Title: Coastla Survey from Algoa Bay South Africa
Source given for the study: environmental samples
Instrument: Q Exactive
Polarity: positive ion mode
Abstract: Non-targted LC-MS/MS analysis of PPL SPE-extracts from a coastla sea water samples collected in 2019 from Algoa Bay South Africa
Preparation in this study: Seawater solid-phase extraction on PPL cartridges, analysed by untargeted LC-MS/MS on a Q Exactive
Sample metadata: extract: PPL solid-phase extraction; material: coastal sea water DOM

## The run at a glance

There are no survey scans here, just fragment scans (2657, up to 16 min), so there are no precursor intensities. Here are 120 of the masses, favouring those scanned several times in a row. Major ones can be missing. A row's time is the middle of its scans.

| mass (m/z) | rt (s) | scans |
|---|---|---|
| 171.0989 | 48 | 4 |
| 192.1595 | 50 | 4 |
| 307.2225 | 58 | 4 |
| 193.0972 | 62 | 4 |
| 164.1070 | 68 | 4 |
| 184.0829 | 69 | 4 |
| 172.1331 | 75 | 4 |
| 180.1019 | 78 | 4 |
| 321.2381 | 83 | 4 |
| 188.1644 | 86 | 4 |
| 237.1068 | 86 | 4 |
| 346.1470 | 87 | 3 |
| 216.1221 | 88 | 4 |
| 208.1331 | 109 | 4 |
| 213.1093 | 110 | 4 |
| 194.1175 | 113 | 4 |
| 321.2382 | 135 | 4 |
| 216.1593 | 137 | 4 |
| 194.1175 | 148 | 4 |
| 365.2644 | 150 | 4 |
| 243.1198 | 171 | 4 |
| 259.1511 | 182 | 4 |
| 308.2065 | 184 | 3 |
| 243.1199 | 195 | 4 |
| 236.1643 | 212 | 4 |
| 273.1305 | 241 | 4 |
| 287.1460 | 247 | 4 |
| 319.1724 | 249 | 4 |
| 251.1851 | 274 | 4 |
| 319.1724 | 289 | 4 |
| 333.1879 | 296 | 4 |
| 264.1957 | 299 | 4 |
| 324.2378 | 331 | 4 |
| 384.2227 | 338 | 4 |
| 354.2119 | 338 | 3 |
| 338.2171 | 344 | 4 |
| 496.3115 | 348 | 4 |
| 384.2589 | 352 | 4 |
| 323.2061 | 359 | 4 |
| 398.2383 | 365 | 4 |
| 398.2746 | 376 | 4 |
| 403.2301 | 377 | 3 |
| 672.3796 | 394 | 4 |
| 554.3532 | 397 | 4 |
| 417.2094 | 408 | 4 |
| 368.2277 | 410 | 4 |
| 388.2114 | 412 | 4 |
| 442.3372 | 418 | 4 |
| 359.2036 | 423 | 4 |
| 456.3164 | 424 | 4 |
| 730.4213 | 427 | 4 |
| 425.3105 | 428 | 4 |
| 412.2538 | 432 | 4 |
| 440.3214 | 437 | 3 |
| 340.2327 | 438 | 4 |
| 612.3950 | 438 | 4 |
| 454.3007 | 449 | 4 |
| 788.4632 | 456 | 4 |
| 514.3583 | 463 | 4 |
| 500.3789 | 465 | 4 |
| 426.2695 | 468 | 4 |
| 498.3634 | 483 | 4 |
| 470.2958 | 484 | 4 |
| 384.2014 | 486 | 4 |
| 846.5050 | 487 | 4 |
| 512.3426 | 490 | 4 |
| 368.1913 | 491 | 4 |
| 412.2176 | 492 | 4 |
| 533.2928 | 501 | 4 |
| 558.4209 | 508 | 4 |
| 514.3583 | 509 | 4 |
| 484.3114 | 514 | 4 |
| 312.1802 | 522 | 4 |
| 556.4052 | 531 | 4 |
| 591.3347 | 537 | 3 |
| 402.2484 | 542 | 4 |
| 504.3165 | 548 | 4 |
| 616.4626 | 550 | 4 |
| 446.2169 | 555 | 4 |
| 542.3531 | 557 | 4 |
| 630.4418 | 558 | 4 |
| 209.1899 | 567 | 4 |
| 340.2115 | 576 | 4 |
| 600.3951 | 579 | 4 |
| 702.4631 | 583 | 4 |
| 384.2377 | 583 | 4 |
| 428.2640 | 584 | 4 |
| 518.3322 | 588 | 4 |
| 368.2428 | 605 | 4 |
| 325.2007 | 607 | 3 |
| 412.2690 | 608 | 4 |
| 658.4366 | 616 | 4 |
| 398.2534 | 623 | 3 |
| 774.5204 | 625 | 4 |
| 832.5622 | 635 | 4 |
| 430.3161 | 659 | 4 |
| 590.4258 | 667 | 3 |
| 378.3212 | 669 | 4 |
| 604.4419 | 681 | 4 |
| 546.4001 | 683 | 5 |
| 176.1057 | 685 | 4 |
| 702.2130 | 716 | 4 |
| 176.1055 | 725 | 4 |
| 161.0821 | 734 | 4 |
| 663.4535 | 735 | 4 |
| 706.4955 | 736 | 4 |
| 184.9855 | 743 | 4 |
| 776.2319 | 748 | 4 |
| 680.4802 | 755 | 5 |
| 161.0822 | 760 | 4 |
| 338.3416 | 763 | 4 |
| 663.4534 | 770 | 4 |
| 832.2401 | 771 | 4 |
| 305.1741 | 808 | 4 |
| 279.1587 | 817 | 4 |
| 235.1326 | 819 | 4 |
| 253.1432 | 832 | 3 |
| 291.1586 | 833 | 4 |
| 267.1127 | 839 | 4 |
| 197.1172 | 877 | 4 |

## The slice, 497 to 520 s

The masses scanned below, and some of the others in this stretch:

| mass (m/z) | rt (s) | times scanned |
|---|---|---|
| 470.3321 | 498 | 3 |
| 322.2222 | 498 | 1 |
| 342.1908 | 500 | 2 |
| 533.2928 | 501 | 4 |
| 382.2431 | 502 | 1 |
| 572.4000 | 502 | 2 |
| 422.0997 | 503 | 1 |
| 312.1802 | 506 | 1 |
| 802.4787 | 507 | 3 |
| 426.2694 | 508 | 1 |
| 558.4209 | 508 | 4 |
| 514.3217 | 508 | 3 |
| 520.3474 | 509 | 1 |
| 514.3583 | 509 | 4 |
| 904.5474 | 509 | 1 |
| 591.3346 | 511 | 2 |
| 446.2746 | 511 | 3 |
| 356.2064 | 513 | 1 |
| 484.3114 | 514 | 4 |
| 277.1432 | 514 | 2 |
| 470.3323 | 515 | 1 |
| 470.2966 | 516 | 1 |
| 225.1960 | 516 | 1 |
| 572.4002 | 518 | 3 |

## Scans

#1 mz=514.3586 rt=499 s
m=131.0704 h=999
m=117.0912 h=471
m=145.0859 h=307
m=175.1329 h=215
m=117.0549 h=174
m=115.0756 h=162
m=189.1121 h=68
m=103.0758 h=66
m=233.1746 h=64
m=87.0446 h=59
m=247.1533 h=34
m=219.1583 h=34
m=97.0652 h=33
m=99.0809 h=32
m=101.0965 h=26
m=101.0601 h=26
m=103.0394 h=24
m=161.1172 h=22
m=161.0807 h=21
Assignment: Likely formula C24H48O10 ([M+NH4]+, ion C24H52NO10+). Class: Organooxygen compounds.
Fragment ions:
- 233.1746 = C12H25O4+
- 189.1121 = C9H17O4+
- 175.1329 = C9H19O3+
- 145.0859 = C7H13O3+
- 131.0704 = C6H11O3+
- 117.0912 = C6H13O2+
- 117.0549 = C5H9O3+
- 115.0756 = C6H11O2+
- 103.0758 = C5H11O2+
- 87.0446 = C4H7O2+
Ranked candidates for C24H48O10 [M+NH4]+:
- CC(O)COC(C)COC(C)COC(C)COC(C)COC(C)COC(C)COC(C)C(=O)O (in silico) (13%)
- CC(O)COC(C)COC(C)COC(C)COC(C)COC(C)COC(C)COCCC(=O)O (10%)
- CC(O)COC(C)COC(C)COC(C)C(=O)OC(C)COC(C)COC(C)COC(C)CO (4%)
- something else (73%)

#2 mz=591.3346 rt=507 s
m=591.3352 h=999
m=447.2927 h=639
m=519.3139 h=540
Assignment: Ion formula probably C27H52NaO12+.
Fragment ions:
- 591.3352 = C27H52NaO12+ (precursor)
- 519.3139 = C24H48NaO10+ (C3H4O2 lost)
- 447.2927 = C21H44NaO8+

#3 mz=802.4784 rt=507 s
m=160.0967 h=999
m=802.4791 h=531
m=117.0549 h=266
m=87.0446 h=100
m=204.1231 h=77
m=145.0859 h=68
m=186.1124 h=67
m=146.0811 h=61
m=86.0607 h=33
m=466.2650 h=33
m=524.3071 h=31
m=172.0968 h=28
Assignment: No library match. No confident formula. Low-mass fragments fit 160.0967 C7H14NO3+, 146.0811 C6H12NO3+, 145.0859 C7H13O3+, 117.0549 C5H9O3+, 87.0446 C4H7O2+.

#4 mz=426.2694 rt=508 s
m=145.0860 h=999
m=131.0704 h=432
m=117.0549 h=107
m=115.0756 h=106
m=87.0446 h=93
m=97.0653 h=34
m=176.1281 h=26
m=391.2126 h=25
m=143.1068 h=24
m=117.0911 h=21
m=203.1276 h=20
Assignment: Likely formula C19H36O9 ([M+NH4]+, ion C19H40NO9+).
Fragment ions:
- 145.0860 = C7H13O3+
- 131.0704 = C6H11O3+
- 117.0549 = C5H9O3+
- 115.0756 = C6H11O2+
- 87.0446 = C4H7O2+

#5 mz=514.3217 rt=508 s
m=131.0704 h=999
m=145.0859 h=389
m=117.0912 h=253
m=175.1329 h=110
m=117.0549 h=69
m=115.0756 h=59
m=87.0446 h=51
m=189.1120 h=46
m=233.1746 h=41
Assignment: Likely formula C23H44O11 ([M+NH4]+, ion C23H48NO11+).
Fragment ions:
- 233.1746 = C12H25O4+
- 189.1120 = C9H17O4+
- 175.1329 = C9H19O3+
- 145.0859 = C7H13O3+
- 131.0704 = C6H11O3+
- 117.0912 = C6H13O2+
- 117.0549 = C5H9O3+
- 115.0756 = C6H11O2+
- 87.0446 = C4H7O2+
Ranked candidates for C23H44O11 [M+NH4]+:
- C=COCCOCCOCCOCCOCCOCCOCCOCCOCCC(=O)OCC (17%)
- C=CCOCCOCCOCCOCCOCCOCCOCCOCCOCCC(=O)OC (4%)
- something else (79%)

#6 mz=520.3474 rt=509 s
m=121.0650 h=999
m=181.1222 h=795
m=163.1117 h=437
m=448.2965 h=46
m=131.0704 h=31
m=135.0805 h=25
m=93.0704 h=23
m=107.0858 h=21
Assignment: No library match. Candidate ion formulas, none certain: C26H50NO9+, score 0.80. Assuming C26H50NO9+: fragment formulas: 181.1222 C11H17O2+, 163.1117 C11H15O+, 121.0650 C8H9O+.

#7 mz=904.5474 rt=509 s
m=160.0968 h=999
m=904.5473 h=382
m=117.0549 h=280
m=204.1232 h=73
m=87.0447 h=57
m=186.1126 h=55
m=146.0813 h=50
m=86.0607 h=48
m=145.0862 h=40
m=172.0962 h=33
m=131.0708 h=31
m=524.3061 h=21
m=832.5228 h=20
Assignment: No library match. No confident formula. Low-mass fragments fit 160.0968 C7H14NO3+, 117.0549 C5H9O3+.

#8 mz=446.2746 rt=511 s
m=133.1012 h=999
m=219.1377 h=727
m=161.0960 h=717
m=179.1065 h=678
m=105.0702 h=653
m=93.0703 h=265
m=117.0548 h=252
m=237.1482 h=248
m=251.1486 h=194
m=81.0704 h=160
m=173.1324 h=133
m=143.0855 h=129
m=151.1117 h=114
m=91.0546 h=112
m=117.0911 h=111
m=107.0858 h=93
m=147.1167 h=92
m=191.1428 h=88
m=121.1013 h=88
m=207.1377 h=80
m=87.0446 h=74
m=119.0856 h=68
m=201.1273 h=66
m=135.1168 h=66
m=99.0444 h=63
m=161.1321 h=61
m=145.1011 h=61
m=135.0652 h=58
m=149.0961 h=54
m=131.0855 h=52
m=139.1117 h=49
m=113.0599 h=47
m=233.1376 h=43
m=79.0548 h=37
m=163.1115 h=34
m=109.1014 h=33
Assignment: Ion formula C22H40NO8+; adduct and structure open.
Fragment ions:
- 251.1486 = C11H23O6+
- 237.1482 = C14H21O3+
- 233.1376 = C11H21O5+
- 219.1377 = C14H19O2+
- 207.1377 = C13H19O2+
- 201.1273 = C14H17O+
- 191.1428 = C13H19O+
- 179.1065 = C11H15O2+
- 173.1324 = C13H17+
- 161.1321 = C12H17+
- 161.0960 = C11H13O+
- 151.1117 = C10H15O+
- 149.0961 = C10H13O+
- 147.1167 = C11H15+
- 145.1011 = C11H13+
- 143.0855 = C11H11+
- 139.1117 = C9H15O+
- 135.1168 = C10H15+
- 135.0652 = C5H11O4+
- 133.1012 = C10H13+
- 131.0855 = C10H11+
- 121.1013 = C9H13+
- 119.0856 = C9H11+
- 117.0911 = C6H13O2+
- 117.0548 = C5H9O3+
- 113.0599 = C6H9O2+
- 107.0858 = C8H11+
- 105.0702 = C8H9+
- 99.0444 = C5H7O2+
- 93.0703 = C7H9+
- 91.0546 = C7H7+
- 87.0446 = C4H7O2+
- 81.0704 = C6H9+

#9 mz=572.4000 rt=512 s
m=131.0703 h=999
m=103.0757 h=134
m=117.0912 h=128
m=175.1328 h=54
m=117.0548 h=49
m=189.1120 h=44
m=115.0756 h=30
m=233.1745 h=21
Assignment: Likely formula C27H54O11 ([M+NH4]+, ion C27H58NO11+). Class: Organooxygen compounds.
Fragment ions:
- 189.1120 = C9H17O4+
- 175.1328 = C9H19O3+
- 131.0703 = C6H11O3+
- 117.0912 = C6H13O2+
- 117.0548 = C5H9O3+
- 103.0757 = C5H11O2+
Ranked candidates for C27H54O11 [M+NH4]+:
- CC(O)COC(C)COC(C)COC(C)COC(C)COC(C)COC(C)COC(C)COC(C)C(=O)O (in silico) (21%)
- CC(O)COC(C)COC(C)COC(C)C(=O)OC(C)COC(C)COC(C)COC(C)COC(C)CO (6%)
- CC(O)COC(C)COC(C)COC(C)COC(C)COC(C)COC(C)COC(C)COCCC(=O)O (4%)
- something else (69%)

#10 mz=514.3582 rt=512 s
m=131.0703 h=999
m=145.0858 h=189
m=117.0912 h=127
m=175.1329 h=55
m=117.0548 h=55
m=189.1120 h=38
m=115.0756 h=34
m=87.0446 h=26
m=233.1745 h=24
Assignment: Likely formula C24H48O10 ([M+NH4]+, ion C24H52NO10+). Class: Organooxygen compounds.
Fragment ions:
- 175.1329 = C9H19O3+
- 145.0858 = C7H13O3+
- 131.0703 = C6H11O3+
- 117.0912 = C6H13O2+
- 117.0548 = C5H9O3+
Ranked candidates for C24H48O10 [M+NH4]+:
- CC(O)COC(C)COC(C)COC(C)COC(C)COC(C)COC(C)COC(C)C(=O)O (in silico) (13%)
- CC(O)COC(C)COC(C)COC(C)COC(C)COC(C)COC(C)COCCC(=O)O (10%)
- CC(O)COC(C)COC(C)COC(C)C(=O)OC(C)COC(C)COC(C)COC(C)CO (4%)
- something else (73%)

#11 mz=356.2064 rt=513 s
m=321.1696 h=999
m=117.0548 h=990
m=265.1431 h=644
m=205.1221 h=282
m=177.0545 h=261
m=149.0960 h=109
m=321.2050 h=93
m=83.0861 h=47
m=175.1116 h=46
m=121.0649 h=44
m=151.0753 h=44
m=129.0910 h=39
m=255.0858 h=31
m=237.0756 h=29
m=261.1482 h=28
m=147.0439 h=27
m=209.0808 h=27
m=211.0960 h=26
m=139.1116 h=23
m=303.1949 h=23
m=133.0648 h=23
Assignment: Ion formula C18H30NO6+; adduct and structure open.
Fragment ions:
- 321.1696 = C18H25O5+ (H2O + NH3 lost)
- 265.1431 = C15H21O4+ (C3H9NO2 lost)
- 205.1221 = C13H17O2+
- 177.0545 = C10H9O3+
- 175.1116 = C12H15O+
- 151.0753 = C9H11O2+
- 149.0960 = C10H13O+
- 121.0649 = C8H9O+
- 117.0548 = C5H9O3+
- 83.0861 = C6H11+

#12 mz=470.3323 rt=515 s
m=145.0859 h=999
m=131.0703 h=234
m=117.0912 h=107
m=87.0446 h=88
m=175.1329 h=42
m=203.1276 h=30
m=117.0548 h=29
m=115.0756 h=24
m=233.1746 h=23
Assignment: Likely formula C22H44O9 ([M+NH4]+, ion C22H48NO9+).
Fragment ions:
- 175.1329 = C9H19O3+
- 145.0859 = C7H13O3+
- 131.0703 = C6H11O3+
- 117.0912 = C6H13O2+
- 87.0446 = C4H7O2+

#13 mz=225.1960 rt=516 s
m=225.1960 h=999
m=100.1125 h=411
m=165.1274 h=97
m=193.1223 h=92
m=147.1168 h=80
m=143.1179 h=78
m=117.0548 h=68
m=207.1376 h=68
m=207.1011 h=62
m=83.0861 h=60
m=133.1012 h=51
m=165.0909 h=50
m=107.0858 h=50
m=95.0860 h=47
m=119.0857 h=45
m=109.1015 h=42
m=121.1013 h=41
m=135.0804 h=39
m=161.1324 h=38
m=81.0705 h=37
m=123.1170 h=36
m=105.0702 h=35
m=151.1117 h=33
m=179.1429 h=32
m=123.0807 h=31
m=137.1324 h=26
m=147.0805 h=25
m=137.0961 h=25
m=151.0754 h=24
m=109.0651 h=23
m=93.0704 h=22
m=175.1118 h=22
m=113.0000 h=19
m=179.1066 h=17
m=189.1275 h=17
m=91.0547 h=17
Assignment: Tentatively Dicyclohexylurea, O=C(NC1CCCCC1)NC1CCCCC1 (C13H24N2O, [M+H]+).
Fragment ions:
- 225.1960 = C13H25N2O+ (precursor)
- 179.1429 = C12H19O+ (CH6N2 lost)
- 165.1274 = C11H17O+ (C2H8N2 lost)
- 161.1324 = C12H17+
- 151.1117 = C10H15O+ (C3H10N2 lost)
- 147.1168 = C11H15+
- 143.1179 = C7H15N2O+ (C6H10 lost)
- 137.1324 = C10H17+ (C3H8N2O lost)
- 137.0961 = C9H13O+ (C4H12N2 lost)
- 133.1012 = C10H13+
- 123.1170 = C9H15+
- 123.0807 = C8H11O+
- 121.1013 = C9H13+
- 119.0857 = C9H11+
- 109.1015 = C8H13+
- 109.0651 = C7H9O+
- 107.0858 = C8H11+
- 105.0702 = C8H9+
- 100.1125 = C6H14N+
- 95.0860 = C7H11+
- 93.0704 = C7H9+
- 91.0547 = C7H7+
- 83.0861 = C6H11+
- 81.0705 = C6H9+
Ranked candidates for C13H24N2O [M+H]+:
- Dicyclohexylurea, O=C(NC1CCCCC1)NC1CCCCC1 (69%)
- something else (31%)

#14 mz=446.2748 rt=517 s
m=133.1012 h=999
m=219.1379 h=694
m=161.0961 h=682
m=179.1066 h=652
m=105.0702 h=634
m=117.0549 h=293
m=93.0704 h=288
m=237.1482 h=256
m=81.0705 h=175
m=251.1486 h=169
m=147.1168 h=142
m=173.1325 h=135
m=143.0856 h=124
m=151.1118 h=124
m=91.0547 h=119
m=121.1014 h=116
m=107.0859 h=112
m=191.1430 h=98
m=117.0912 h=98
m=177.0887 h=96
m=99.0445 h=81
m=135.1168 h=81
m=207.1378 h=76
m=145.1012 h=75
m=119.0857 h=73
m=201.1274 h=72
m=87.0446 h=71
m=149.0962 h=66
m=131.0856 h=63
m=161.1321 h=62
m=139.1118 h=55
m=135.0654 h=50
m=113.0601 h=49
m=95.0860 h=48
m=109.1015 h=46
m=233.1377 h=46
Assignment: Ion formula C22H40NO8+; adduct and structure open.
Fragment ions:
- 251.1486 = C11H23O6+
- 237.1482 = C14H21O3+
- 233.1377 = C11H21O5+
- 219.1379 = C14H19O2+
- 207.1378 = C13H19O2+
- 201.1274 = C14H17O+
- 191.1430 = C13H19O+
- 179.1066 = C11H15O2+
- 173.1325 = C13H17+
- 161.1321 = C12H17+
- 161.0961 = C11H13O+
- 151.1118 = C10H15O+
- 149.0962 = C10H13O+
- 147.1168 = C11H15+
- 145.1012 = C11H13+
- 143.0856 = C11H11+
- 139.1118 = C9H15O+
- 135.1168 = C10H15+
- 135.0654 = C5H11O4+
- 133.1012 = C10H13+
- 131.0856 = C10H11+
- 121.1014 = C9H13+
- 119.0857 = C9H11+
- 117.0912 = C6H13O2+
- 117.0549 = C5H9O3+
- 113.0601 = C6H9O2+
- 109.1015 = C8H13+
- 107.0859 = C8H11+
- 105.0702 = C8H9+
- 99.0445 = C5H7O2+
- 95.0860 = C7H11+
- 93.0704 = C7H9+
- 91.0547 = C7H7+
- 87.0446 = C4H7O2+
- 81.0705 = C6H9+

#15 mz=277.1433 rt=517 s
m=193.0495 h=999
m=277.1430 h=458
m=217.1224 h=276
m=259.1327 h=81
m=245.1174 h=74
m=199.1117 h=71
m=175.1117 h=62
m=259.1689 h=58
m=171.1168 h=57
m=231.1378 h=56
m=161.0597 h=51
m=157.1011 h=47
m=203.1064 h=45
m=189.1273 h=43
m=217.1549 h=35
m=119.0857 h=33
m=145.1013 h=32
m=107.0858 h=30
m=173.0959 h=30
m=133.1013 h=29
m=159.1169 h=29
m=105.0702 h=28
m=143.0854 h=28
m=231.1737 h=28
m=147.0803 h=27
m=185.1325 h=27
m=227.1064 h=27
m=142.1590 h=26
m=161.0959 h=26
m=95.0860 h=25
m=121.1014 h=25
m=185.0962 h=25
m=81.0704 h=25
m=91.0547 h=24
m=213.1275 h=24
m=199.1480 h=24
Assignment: Ion formula C16H21O4+; adduct and structure open.
Fragment ions:
- 277.1430 = C16H21O4+ (precursor)
- 259.1327 = C16H19O3+ (H2O lost)
- 245.1174 = C15H17O3+ (CH4O lost)
- 231.1378 = C15H19O2+ (CH2O2 lost)
- 217.1224 = C14H17O2+ (C2H4O2 lost)
- 203.1064 = C13H15O2+ (C3H6O2 lost)
- 199.1117 = C14H15O+ (C2H6O3 lost)
- 193.0495 = C10H9O4+ (C6H12 lost)
- 189.1273 = C13H17O+ (C3H4O3 lost)
- 175.1117 = C12H15O+
- 171.1168 = C13H15+
- 161.0597 = C10H9O2+
- 157.1011 = C12H13+

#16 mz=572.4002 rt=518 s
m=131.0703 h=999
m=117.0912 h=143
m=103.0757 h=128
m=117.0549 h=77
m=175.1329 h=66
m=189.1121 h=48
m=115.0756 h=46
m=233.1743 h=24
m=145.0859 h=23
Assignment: Likely formula C27H54O11 ([M+NH4]+, ion C27H58NO11+). Class: Organooxygen compounds.
Fragment ions:
- 189.1121 = C9H17O4+
- 175.1329 = C9H19O3+
- 131.0703 = C6H11O3+
- 117.0912 = C6H13O2+
- 117.0549 = C5H9O3+
- 115.0756 = C6H11O2+
- 103.0757 = C5H11O2+
Ranked candidates for C27H54O11 [M+NH4]+:
- CC(O)COC(C)COC(C)COC(C)COC(C)COC(C)COC(C)COC(C)COC(C)C(=O)O (in silico) (21%)
- CC(O)COC(C)COC(C)COC(C)C(=O)OC(C)COC(C)COC(C)COC(C)COC(C)CO (6%)
- CC(O)COC(C)COC(C)COC(C)COC(C)COC(C)COC(C)COC(C)COCCC(=O)O (4%)
- something else (69%)

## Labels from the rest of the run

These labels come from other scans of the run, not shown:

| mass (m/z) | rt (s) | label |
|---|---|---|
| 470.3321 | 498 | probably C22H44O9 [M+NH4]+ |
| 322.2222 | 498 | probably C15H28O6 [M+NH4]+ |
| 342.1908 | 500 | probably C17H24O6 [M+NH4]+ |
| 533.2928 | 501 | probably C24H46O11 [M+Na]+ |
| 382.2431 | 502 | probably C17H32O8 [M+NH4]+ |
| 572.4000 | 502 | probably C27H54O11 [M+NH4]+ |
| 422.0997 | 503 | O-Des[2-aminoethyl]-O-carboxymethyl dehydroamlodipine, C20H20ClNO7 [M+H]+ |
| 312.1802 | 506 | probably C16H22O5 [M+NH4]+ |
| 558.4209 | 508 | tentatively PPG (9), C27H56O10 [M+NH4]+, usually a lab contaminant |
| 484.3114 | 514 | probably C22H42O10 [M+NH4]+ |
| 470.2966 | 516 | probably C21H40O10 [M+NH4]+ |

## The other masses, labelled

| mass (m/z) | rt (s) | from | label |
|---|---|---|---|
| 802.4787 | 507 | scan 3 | no label |
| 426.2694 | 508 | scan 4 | probably C19H36O9 [M+NH4]+ |
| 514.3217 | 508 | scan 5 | probably C23H44O11 [M+NH4]+ |
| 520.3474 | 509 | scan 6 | no label |
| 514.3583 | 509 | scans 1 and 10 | probably C24H48O10 [M+NH4]+ |
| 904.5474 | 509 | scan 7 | no label |
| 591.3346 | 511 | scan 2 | tentatively C27H52NaO12+ |
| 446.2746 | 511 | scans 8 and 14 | C22H40NO8+ |
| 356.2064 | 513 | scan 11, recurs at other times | C18H30NO6+ (perhaps background, or a peak's tail) |
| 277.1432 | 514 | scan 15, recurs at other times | C16H21O4+ (perhaps background, or a peak's tail) |
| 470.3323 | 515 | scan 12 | probably C22H44O9 [M+NH4]+ |
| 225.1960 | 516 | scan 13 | tentatively Dicyclohexylurea, C13H24N2O [M+H]+, usually a lab contaminant |
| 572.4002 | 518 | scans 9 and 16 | probably C27H54O11 [M+NH4]+ |